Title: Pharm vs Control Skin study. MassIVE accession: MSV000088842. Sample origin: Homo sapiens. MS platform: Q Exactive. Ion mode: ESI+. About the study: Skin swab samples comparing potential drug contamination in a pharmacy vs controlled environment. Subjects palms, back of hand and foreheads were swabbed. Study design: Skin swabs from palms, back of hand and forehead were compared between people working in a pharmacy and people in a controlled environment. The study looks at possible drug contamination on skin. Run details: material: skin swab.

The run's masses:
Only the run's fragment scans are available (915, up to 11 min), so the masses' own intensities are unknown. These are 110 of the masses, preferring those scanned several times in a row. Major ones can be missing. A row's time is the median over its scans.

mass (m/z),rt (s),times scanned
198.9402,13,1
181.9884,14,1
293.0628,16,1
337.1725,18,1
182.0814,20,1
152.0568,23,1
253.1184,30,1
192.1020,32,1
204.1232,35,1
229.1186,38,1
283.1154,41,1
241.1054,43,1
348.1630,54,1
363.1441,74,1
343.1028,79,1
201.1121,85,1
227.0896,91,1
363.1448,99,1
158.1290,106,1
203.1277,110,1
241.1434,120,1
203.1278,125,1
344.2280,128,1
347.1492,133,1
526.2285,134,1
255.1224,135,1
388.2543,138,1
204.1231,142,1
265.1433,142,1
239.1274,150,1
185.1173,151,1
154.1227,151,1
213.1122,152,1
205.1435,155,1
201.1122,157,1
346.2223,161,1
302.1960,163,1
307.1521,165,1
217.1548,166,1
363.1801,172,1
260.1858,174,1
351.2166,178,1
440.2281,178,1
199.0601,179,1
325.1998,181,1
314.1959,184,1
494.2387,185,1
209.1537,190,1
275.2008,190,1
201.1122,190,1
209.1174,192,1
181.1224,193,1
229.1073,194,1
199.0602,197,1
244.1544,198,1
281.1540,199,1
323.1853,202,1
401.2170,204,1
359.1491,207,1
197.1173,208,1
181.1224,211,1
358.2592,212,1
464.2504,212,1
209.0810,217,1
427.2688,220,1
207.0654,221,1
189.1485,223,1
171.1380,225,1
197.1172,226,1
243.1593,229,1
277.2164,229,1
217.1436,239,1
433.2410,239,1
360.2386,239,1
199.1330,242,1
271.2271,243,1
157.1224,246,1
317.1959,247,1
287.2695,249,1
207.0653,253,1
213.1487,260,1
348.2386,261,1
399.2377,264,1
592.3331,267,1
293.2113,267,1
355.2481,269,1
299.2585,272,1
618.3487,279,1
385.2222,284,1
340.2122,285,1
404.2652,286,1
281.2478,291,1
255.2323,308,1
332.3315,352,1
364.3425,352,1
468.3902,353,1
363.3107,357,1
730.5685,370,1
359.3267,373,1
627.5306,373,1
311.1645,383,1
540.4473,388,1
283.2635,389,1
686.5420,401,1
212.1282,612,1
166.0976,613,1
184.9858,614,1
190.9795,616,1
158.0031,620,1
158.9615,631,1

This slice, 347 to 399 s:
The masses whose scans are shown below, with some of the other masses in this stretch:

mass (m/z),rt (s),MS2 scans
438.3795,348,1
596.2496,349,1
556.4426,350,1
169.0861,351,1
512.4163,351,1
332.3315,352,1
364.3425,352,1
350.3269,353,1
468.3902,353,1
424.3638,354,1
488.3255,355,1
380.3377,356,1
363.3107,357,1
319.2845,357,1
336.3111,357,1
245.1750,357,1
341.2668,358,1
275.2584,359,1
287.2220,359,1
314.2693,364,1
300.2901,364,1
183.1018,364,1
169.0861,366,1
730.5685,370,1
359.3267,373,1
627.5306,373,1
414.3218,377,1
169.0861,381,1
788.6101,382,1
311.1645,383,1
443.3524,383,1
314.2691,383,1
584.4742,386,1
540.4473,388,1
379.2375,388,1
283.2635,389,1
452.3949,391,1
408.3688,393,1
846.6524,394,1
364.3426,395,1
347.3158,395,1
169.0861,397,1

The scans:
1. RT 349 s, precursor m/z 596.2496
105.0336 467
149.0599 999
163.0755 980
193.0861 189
Likely formula C32H34O10 ([M+NH4]+, ion C32H38NO10+). Confidence 0.89.
Assigned peaks:
  105.0336 = C7H5O+
  149.0599 = C9H9O2+
  163.0755 = C10H11O2+
  193.0861 = C11H13O3+

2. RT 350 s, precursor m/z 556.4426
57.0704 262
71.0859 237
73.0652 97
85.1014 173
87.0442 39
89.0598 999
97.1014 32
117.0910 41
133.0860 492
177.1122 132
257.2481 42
Likely Octaethylene glycol monododecyl ether, CCCCCCCCCCCCOCCOCCOCCOCCOCCOCCOCCOCCO or a close isomer (C28H58O9, [M+NH4]+). Confidence 0.74. Likely class: Organooxygen compounds.
Assigned peaks:
  57.0704 = C4H9+
  71.0859 = C5H11+
  73.0652 = C4H9O+
  85.1014 = C6H13+
  89.0598 = C4H9O2+
  117.0910 = C6H13O2+
  133.0860 = C6H13O3+
  177.1122 = C8H17O4+
  257.2481 = C16H33O2+

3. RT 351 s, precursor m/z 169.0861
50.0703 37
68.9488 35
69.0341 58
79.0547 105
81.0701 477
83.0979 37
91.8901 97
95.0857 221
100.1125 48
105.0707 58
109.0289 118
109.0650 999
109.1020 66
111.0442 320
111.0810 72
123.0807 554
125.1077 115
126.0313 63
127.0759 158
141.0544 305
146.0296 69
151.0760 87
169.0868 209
Likely formula C9H12O3 ([M+H]+, ion C9H13O3+). Confidence 0.79.
Assigned peaks:
  69.0341 = C4H5O+
  79.0547 = C6H7+ (C3H6O3 lost)
  81.0701 = C6H9+ (C3H4O3 lost)
  95.0857 = C7H11+ (C2H2O3 lost)
  105.0707 = C8H9+ (CH2O2 + H2O lost)
  109.0289 = C6H5O2+ (C3H8O lost)
  109.0650 = C7H9O+ (C2H4O2 lost)
  111.0442 = C6H7O2+ (C3H6O lost)
  111.0810 = C7H11O+ (C2H2O2 lost)
  127.0759 = C7H11O2+ (C2H2O lost)
  141.0544 = C7H9O3+ (C2H4 lost)
  151.0760 = C9H11O2+ (H2O lost)
  169.0868 = precursor
Structure candidates for C9H12O3 [M+H]+, most likely first:
  3-methyl-2-(3-oxobutyl)-2H-furan-5-one, CC(=O)CCC1OC(=O)C=C1C 24%
  CC(=O)CCC1=C(C)COC1=O (in silico) 8%
  3,5-dimethyl-5-(2-oxopropyl)furan-2-one, CC(=O)CC1(C)C=C(C)C(=O)O1 5%
  2-(3-oxobutyl)cyclopentane-1,3-dione, CC(=O)CCC1C(=O)CCC1=O 3%
  something else 60%

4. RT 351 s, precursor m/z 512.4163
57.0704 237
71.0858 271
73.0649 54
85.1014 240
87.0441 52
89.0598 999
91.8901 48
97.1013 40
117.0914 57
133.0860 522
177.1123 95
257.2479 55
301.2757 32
Tentatively Dodecylheptaglycol, CCCCCCCCCCCCOCCOCCOCCOCCOCCOCCOCCO or a related isomer (C26H54O8, [M+NH4]+). Confidence 0.53. Likely class: Organooxygen compounds.
Assigned peaks:
  57.0704 = C4H9+
  71.0858 = C5H11+
  73.0649 = C4H9O+
  85.1014 = C6H13+
  87.0441 = C4H7O2+
  89.0598 = C4H9O2+
  117.0914 = C6H13O2+
  133.0860 = C6H13O3+
  177.1123 = C8H17O4+
  257.2479 = C16H33O2+

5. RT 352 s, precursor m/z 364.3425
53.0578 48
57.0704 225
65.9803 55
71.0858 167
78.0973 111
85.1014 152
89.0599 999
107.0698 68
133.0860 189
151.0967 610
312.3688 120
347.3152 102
Tentatively 2-[2-(2-tetradecoxyethoxy)ethoxy]ethanol, CCCCCCCCCCCCCCOCCOCCOCCO or a related isomer (C20H42O4, [M+NH4]+). Confidence 0.52. Likely class: Organooxygen compounds.
Assigned peaks:
  57.0704 = C4H9+
  71.0858 = C5H11+
  85.1014 = C6H13+
  107.0698 = C4H11O3+
  151.0967 = C6H15O4+
  347.3152 = C20H43O4+ (NH3 lost)
Structure candidates for C20H42O4 [M+NH4]+, most likely first:
  2-[2-(2-tetradecoxyethoxy)ethoxy]ethanol, CCCCCCCCCCCCCCOCCOCCOCCO 39%
  something else 61%

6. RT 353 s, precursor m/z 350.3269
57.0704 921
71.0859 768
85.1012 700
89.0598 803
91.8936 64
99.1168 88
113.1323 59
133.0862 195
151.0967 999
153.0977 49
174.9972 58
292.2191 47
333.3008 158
Tentatively 2-[2-(2-tridecoxyethoxy)ethoxy]ethanol, CCCCCCCCCCCCCOCCOCCOCCO or a related isomer (C19H40O4, [M+NH4]+). Confidence 0.58. Likely class: Organooxygen compounds.
Assigned peaks:
  57.0704 = C4H9+
  71.0859 = C5H11+
  85.1012 = C6H13+
  99.1168 = C7H15+
  113.1323 = C8H17+
  151.0967 = C6H15O4+
  333.3008 = C19H41O4+ (NH3 lost)

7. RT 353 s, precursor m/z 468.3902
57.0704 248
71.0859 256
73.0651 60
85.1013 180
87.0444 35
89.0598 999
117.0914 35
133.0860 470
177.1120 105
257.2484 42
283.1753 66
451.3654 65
Tentatively Hexaethylene glycol monododecyl ether, CCCCCCCCCCCCOCCOCCOCCOCCOCCOCCO or a related isomer (C24H50O7, [M+NH4]+). Confidence 0.57. Likely class: Organooxygen compounds.
Assigned peaks:
  57.0704 = C4H9+
  71.0859 = C5H11+
  73.0651 = C4H9O+
  85.1013 = C6H13+
  257.2484 = C16H33O2+
  283.1753 = C12H27O7+

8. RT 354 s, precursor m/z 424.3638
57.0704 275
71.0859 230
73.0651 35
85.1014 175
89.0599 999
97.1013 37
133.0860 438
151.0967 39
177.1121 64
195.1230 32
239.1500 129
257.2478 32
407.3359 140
Tentatively Laureth-5, CCCCCCCCCCCCOCCOCCOCCOCCOCCO or a related isomer (C22H46O6, [M+NH4]+). Confidence 0.69. Likely class: Organooxygen compounds.
Assigned peaks:
  57.0704 = C4H9+
  71.0859 = C5H11+
  85.1014 = C6H13+
  239.1500 = C10H23O6+

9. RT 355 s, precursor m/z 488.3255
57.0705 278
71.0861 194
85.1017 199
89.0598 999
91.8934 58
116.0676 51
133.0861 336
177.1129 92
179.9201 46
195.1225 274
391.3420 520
Tentatively CCCCCCCCCCCCCCOCCOCCOCCOCCOS(=O)(=O)O or a related isomer (C22H46O8S, [M+NH4]+). Confidence 0.64. Likely class: Organic sulfuric acids and derivatives.
Assigned peaks:
  57.0705 = C4H9+
  71.0861 = C5H11+
  85.1017 = C6H13+
  89.0598 = C4H9O2+
  133.0861 = C6H13O3+
  177.1129 = C8H17O4+
  195.1225 = C8H19O5+
  391.3420 = C22H47O5+ (H3NO3S lost)

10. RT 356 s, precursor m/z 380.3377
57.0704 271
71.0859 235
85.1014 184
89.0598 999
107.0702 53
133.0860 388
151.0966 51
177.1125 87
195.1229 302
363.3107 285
Likely 3,6,9,12-Tetraoxatetracosan-1-ol, CCCCCCCCCCCCOCCOCCOCCOCCO or a close isomer (C20H42O5, [M+NH4]+). Confidence 0.80. Likely class: Organooxygen compounds.
Assigned peaks:
  57.0704 = C4H9+
  71.0859 = C5H11+
  85.1014 = C6H13+
  107.0702 = C4H11O3+
  151.0966 = C6H15O4+
  195.1229 = C8H19O5+
  363.3107 = C20H43O5+ (NH3 lost)

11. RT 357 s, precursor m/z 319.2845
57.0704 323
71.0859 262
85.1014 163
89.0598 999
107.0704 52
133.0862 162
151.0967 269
Putatively Triethylene Glycol Monododecyl Ether (C18H38O4, [M+H]+): C(C)CCCCCCCCCCOCCOCCOCCO Chain, branch and double-bond positions are not determined.
Assigned peaks:
  57.0704 = C4H9+
  71.0859 = C5H11+
  85.1014 = C6H13+
  107.0704 = C4H11O3+
  151.0967 = C6H15O4+

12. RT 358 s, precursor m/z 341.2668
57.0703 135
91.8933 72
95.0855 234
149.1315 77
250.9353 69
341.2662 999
Comes out with scan 11, and the two masses fit one molecule, C18H38O4, as [M+H]+ there and [M+Na]+ here. Likely Triethylene Glycol Monododecyl Ether, CCCCCCCCCCCCOCCOCCOCCO or a close isomer (C18H38O4, [M+Na]+). Confidence 0.72. Likely class: Organooxygen compounds. Another ion of the same compound would help confirm this.
Assigned peaks:
  57.0703 = C4H9+
  95.0855 = C7H11+
  341.2662 = precursor

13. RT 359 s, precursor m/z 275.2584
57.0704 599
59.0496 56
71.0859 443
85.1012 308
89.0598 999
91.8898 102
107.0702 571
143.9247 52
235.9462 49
Tentatively 2-(2-dodecoxyethoxy)ethanol, CCCCCCCCCCCCOCCOCCO or a related isomer (C16H34O3, [M+H]+). Confidence 0.61. Likely class: Organooxygen compounds.
Assigned peaks:
  57.0704 = C4H9+
  59.0496 = C3H7O+
  71.0859 = C5H11+
  85.1012 = C6H13+
  107.0702 = C4H11O3+

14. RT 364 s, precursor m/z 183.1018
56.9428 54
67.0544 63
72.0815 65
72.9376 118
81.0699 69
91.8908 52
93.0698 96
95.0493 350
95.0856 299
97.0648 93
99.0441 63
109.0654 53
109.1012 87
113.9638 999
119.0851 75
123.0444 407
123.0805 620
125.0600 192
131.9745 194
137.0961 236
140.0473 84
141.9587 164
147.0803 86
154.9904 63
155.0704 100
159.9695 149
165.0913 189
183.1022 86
Likely formula C10H14O3 ([M+H]+, ion C10H15O3+). Confidence 0.81.
Assigned peaks:
  67.0544 = C5H7+
  81.0699 = C6H9+
  93.0698 = C7H9+ (C3H6O3 lost)
  95.0493 = C6H7O+ (C4H8O2 lost)
  95.0856 = C7H11+ (C3H4O3 lost)
  97.0648 = C6H9O+ (C4H6O2 lost)
  99.0441 = C5H7O2+ (C5H8O lost)
  109.0654 = C7H9O+ (C3H6O2 lost)
  109.1012 = C8H13+ (C2H2O3 lost)
  119.0851 = C9H11+ (CH2O2 + H2O lost)
  123.0444 = C7H7O2+ (C3H8O lost)
  125.0600 = C7H9O2+ (C3H6O lost)
  137.0961 = C9H13O+ (CH2O2 lost)
  147.0803 = C10H11O+ (2 H2O lost)
  155.0704 = C8H11O3+ (C2H4 lost)
  165.0913 = C10H13O2+ (H2O lost)
  183.1022 = precursor

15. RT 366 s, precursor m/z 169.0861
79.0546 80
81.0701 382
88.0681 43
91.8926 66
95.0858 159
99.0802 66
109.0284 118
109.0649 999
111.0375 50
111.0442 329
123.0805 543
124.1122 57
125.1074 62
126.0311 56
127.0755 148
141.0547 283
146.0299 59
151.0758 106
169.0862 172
Likely formula C9H12O3 ([M+H]+, ion C9H13O3+). Confidence 0.80.
Assigned peaks:
  79.0546 = C6H7+ (C3H6O3 lost)
  81.0701 = C6H9+ (C3H4O3 lost)
  95.0858 = C7H11+ (C2H2O3 lost)
  99.0802 = C6H11O+ (C3H2O2 lost)
  109.0284 = C6H5O2+ (C3H8O lost)
  109.0649 = C7H9O+ (C2H4O2 lost)
  111.0442 = C6H7O2+ (C3H6O lost)
  127.0755 = C7H11O2+ (C2H2O lost)
  141.0547 = C7H9O3+ (C2H4 lost)
  151.0758 = C9H11O2+ (H2O lost)
  169.0862 = precursor
Structure candidates for C9H12O3 [M+H]+, most likely first:
  3-methyl-2-(3-oxobutyl)-2H-furan-5-one, CC(=O)CCC1OC(=O)C=C1C 24%
  CC(=O)CCC1=C(C)COC1=O (in silico) 8%
  3,5-dimethyl-5-(2-oxopropyl)furan-2-one, CC(=O)CC1(C)C=C(C)C(=O)O1 5%
  2-(3-oxobutyl)cyclopentane-1,3-dione, CC(=O)CCC1C(=O)CCC1=O 3%
  something else 60%

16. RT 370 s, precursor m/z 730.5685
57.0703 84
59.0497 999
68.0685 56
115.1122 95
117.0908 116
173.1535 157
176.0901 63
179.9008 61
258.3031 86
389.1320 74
Likely formula C37H76O12 ([M+NH4]+, ion C37H80NO12+). Confidence 0.87. Likely class: Organooxygen compounds.
Assigned peaks:
  57.0703 = C4H9+
  59.0497 = C3H7O+
  115.1122 = C7H15O+
  117.0908 = C6H13O2+
  173.1535 = C10H21O2+
Structure candidates for C37H76O12 [M+NH4]+, most likely first:
  CCCCOCC(C)OCC(C)OCC(C)OCC(C)OCC(C)OCC(C)OCC(C)OCC(C)OCC(C)OCC(C)OCC(C)O 35%
  CCCCOC(C)COC(C)COC(C)COC(C)COC(C)COC(C)COC(C)COC(C)COC(C)COC(C)COC(C)CO 20%
  CCCCOCCCOCCCOCCCOCCCOCCCOCCCOCCCOCCCOCCCOCCCOCCCO 3%
  something else 42%

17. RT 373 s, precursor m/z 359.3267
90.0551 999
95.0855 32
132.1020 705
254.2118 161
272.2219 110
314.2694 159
Likely formula C20H39NO3 ([M+NH4]+, ion C20H43N2O3+). Confidence 0.76. Likely class: Carboxylic acids and derivatives.
Assigned peaks:
  90.0551 = C3H8NO2+
  132.1020 = C6H14NO2+
  272.2219 = C15H30NO3+ (C5H13N lost)
  314.2694 = C18H36NO3+ (C2H7N lost)

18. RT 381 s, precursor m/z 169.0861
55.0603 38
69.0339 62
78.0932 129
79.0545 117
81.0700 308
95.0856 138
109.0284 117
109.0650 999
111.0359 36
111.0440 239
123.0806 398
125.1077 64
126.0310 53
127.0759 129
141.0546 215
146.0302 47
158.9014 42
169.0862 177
Likely formula C9H12O3 ([M+H]+, ion C9H13O3+). Confidence 0.79.
Assigned peaks:
  69.0339 = C4H5O+
  79.0545 = C6H7+ (C3H6O3 lost)
  81.0700 = C6H9+ (C3H4O3 lost)
  95.0856 = C7H11+ (C2H2O3 lost)
  109.0284 = C6H5O2+ (C3H8O lost)
  109.0650 = C7H9O+ (C2H4O2 lost)
  111.0440 = C6H7O2+ (C3H6O lost)
  127.0759 = C7H11O2+ (C2H2O lost)
  141.0546 = C7H9O3+ (C2H4 lost)
  169.0862 = precursor
Structure candidates for C9H12O3 [M+H]+, most likely first:
  3-methyl-2-(3-oxobutyl)-2H-furan-5-one, CC(=O)CCC1OC(=O)C=C1C 24%
  CC(=O)CCC1=C(C)COC1=O (in silico) 8%
  3,5-dimethyl-5-(2-oxopropyl)furan-2-one, CC(=O)CC1(C)C=C(C)C(=O)O1 5%
  2-(3-oxobutyl)cyclopentane-1,3-dione, CC(=O)CCC1C(=O)CCC1=O 3%
  something else 60%

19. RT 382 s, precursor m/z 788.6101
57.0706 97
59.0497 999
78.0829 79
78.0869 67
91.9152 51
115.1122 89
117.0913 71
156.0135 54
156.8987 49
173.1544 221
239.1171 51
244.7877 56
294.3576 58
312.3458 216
Likely formula C40H82O13 ([M+NH4]+, ion C40H86NO13+). Confidence 0.82. Likely class: Organooxygen compounds. This scan alone may not settle the call.
Assigned peaks:
  57.0706 = C4H9+
  59.0497 = C3H7O+
  115.1122 = C7H15O+
  117.0913 = C6H13O2+
  156.0135 = C2H6NO7+
  173.1544 = C10H21O2+
Structure candidates for C40H82O13 [M+NH4]+, most likely first:
  CCCCOCC(C)OCC(C)OCC(C)OCC(C)OCC(C)OCC(C)OCC(C)OCC(C)OCC(C)OCC(C)OCC(C)OCC(C)O 33%
  CCCCOC(C)COC(C)COC(C)COC(C)COC(C)COC(C)COC(C)COC(C)COC(C)COC(C)COC(C)COC(C)CO 21%
  something else 46%

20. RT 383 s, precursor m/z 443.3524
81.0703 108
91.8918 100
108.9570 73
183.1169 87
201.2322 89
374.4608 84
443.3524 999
Likely formula C29H46O3 ([M+H]+, ion C29H47O3+).

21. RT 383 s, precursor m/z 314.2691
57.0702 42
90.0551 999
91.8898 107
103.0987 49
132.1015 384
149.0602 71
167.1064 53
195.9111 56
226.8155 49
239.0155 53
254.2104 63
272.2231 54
Likely formula C18H35NO3 ([M+H]+, ion C18H36NO3+). Confidence 0.93. Likely class: Carboxylic acids and derivatives.
Assigned peaks:
  57.0702 = C4H9+
  90.0551 = C3H8NO2+
  132.1015 = C6H14NO2+
  167.1064 = C10H15O2+
  272.2231 = C15H30NO3+ (C3H6 lost)

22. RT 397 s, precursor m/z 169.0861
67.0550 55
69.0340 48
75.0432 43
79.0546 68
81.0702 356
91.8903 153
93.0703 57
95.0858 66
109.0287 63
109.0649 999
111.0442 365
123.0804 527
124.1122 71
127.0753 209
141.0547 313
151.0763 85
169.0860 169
Likely formula C9H12O3 ([M+H]+, ion C9H13O3+). Confidence 0.79.
Assigned peaks:
  67.0550 = C5H7+
  69.0340 = C4H5O+
  75.0432 = C3H7O2+ (C6H6O lost)
  79.0546 = C6H7+ (C3H6O3 lost)
  81.0702 = C6H9+ (C3H4O3 lost)
  93.0703 = C7H9+ (C2H4O3 lost)
  95.0858 = C7H11+ (C2H2O3 lost)
  109.0287 = C6H5O2+ (C3H8O lost)
  109.0649 = C7H9O+ (C2H4O2 lost)
  111.0442 = C6H7O2+ (C3H6O lost)
  127.0753 = C7H11O2+ (C2H2O lost)
  141.0547 = C7H9O3+ (C2H4 lost)
  151.0763 = C9H11O2+ (H2O lost)
  169.0860 = precursor
Structure candidates for C9H12O3 [M+H]+, most likely first:
  3-methyl-2-(3-oxobutyl)-2H-furan-5-one, CC(=O)CCC1OC(=O)C=C1C 24%
  CC(=O)CCC1=C(C)COC1=O (in silico) 8%
  3,5-dimethyl-5-(2-oxopropyl)furan-2-one, CC(=O)CC1(C)C=C(C)C(=O)O1 5%
  2-(3-oxobutyl)cyclopentane-1,3-dione, CC(=O)CCC1C(=O)CCC1=O 3%
  something else 60%

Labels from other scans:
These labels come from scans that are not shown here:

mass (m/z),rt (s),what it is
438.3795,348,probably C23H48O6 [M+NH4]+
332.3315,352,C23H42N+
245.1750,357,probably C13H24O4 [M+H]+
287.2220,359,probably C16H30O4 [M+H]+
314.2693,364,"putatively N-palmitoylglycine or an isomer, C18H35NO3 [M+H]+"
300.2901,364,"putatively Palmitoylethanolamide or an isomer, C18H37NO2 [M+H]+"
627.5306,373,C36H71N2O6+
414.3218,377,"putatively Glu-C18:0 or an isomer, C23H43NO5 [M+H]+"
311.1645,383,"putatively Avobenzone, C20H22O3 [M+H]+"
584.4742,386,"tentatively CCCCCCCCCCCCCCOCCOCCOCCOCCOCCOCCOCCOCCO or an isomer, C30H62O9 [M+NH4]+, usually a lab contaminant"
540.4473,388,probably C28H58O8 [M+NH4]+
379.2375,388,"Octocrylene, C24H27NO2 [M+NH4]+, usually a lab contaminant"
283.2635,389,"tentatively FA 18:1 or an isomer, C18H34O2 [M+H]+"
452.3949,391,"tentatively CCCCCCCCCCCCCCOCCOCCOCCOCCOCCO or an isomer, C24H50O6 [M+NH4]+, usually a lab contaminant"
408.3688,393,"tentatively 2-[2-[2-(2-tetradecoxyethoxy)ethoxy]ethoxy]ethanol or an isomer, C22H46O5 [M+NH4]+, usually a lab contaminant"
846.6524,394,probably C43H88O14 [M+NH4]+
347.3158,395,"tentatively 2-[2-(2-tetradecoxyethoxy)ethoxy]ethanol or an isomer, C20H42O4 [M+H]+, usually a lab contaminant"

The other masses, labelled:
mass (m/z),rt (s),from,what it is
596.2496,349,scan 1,probably C32H34O10 [M+NH4]+
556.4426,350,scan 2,"likely Octaethylene glycol monododecyl ether or an isomer, C28H58O9 [M+NH4]+, usually a lab contaminant"
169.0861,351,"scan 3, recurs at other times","probably C9H12O3 [M+H]+ (perhaps background, or a peak's tail)"
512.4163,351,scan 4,"tentatively Dodecylheptaglycol or an isomer, C26H54O8 [M+NH4]+, usually a lab contaminant"
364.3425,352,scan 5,"tentatively 2-[2-(2-tetradecoxyethoxy)ethoxy]ethanol or an isomer, C20H42O4 [M+NH4]+, usually a lab contaminant"
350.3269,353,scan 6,"tentatively 2-[2-(2-tridecoxyethoxy)ethoxy]ethanol or an isomer, C19H40O4 [M+NH4]+, usually a lab contaminant"
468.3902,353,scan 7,"tentatively Hexaethylene glycol monododecyl ether or an isomer, C24H50O7 [M+NH4]+, usually a lab contaminant"
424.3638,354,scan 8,"tentatively Laureth-5 or an isomer, C22H46O6 [M+NH4]+, usually a lab contaminant"
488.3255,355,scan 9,"tentatively CCCCCCCCCCCCCCOCCOCCOCCOCCOS(=O)(=O)O or an isomer, C22H46O8S [M+NH4]+, usually a lab contaminant"
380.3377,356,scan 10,"likely 3,6,9,12-Tetraoxatetracosan-1-ol or an isomer, C20H42O5 [M+NH4]+, usually a lab contaminant"
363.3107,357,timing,"probably [M+H]+ of the molecule that gives 380.3377 (likely 3,6,9,12-Tetraoxatetracosan-1-ol or an isomer), usually a lab contaminant"
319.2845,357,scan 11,"putatively Triethylene Glycol Monododecyl Ether or an isomer, C18H38O4 [M+H]+, usually a lab contaminant"
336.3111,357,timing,"probably [M+NH4]+ of the molecule that gives 319.2845 (putatively Triethylene Glycol Monododecyl Ether or an isomer), usually a lab contaminant"
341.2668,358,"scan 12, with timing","probably [M+Na]+ of the molecule that gives 319.2845 (putatively Triethylene Glycol Monododecyl Ether or an isomer), usually a lab contaminant"
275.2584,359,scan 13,"tentatively 2-(2-dodecoxyethoxy)ethanol or an isomer, C16H34O3 [M+H]+, usually a lab contaminant"
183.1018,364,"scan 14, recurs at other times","probably C10H14O3 [M+H]+ (perhaps background, or a peak's tail)"
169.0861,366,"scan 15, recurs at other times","probably C9H12O3 [M+H]+ (perhaps background, or a peak's tail)"
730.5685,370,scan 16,probably C37H76O12 [M+NH4]+
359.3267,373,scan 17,probably C20H39NO3 [M+NH4]+
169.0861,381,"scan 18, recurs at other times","probably C9H12O3 [M+H]+ (perhaps background, or a peak's tail)"
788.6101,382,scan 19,probably C40H82O13 [M+NH4]+
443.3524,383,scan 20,probably C29H46O3 [M+H]+
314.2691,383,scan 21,probably C18H35NO3 [M+H]+
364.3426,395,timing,"probably [M+NH4]+ of the molecule that gives 347.3158 (tentatively 2-[2-(2-tetradecoxyethoxy)ethoxy]ethanol or an isomer), usually a lab contaminant"
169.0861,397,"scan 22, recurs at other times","probably C9H12O3 [M+H]+ (perhaps background, or a peak's tail)"

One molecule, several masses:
- At 356 s, 2 masses probably come from one molecule, likely 3,6,9,12-Tetraoxatetracosan-1-ol or an isomer (C20H42O5), usually a lab contaminant: 380.3377 [M+NH4]+ and 363.3107 [M+H]+.
- At 357 s, 3 masses probably come from one molecule, putatively Triethylene Glycol Monododecyl Ether or an isomer (C18H38O4), usually a lab contaminant: 319.2845 [M+H]+, 341.2668 [M+Na]+ and 336.3111 [M+NH4]+.
- At 395 s, 2 masses probably come from one molecule, tentatively 2-[2-(2-tetradecoxyethoxy)ethoxy]ethanol or an isomer (C20H42O4), usually a lab contaminant: 347.3158 [M+H]+ and 364.3426 [M+NH4]+.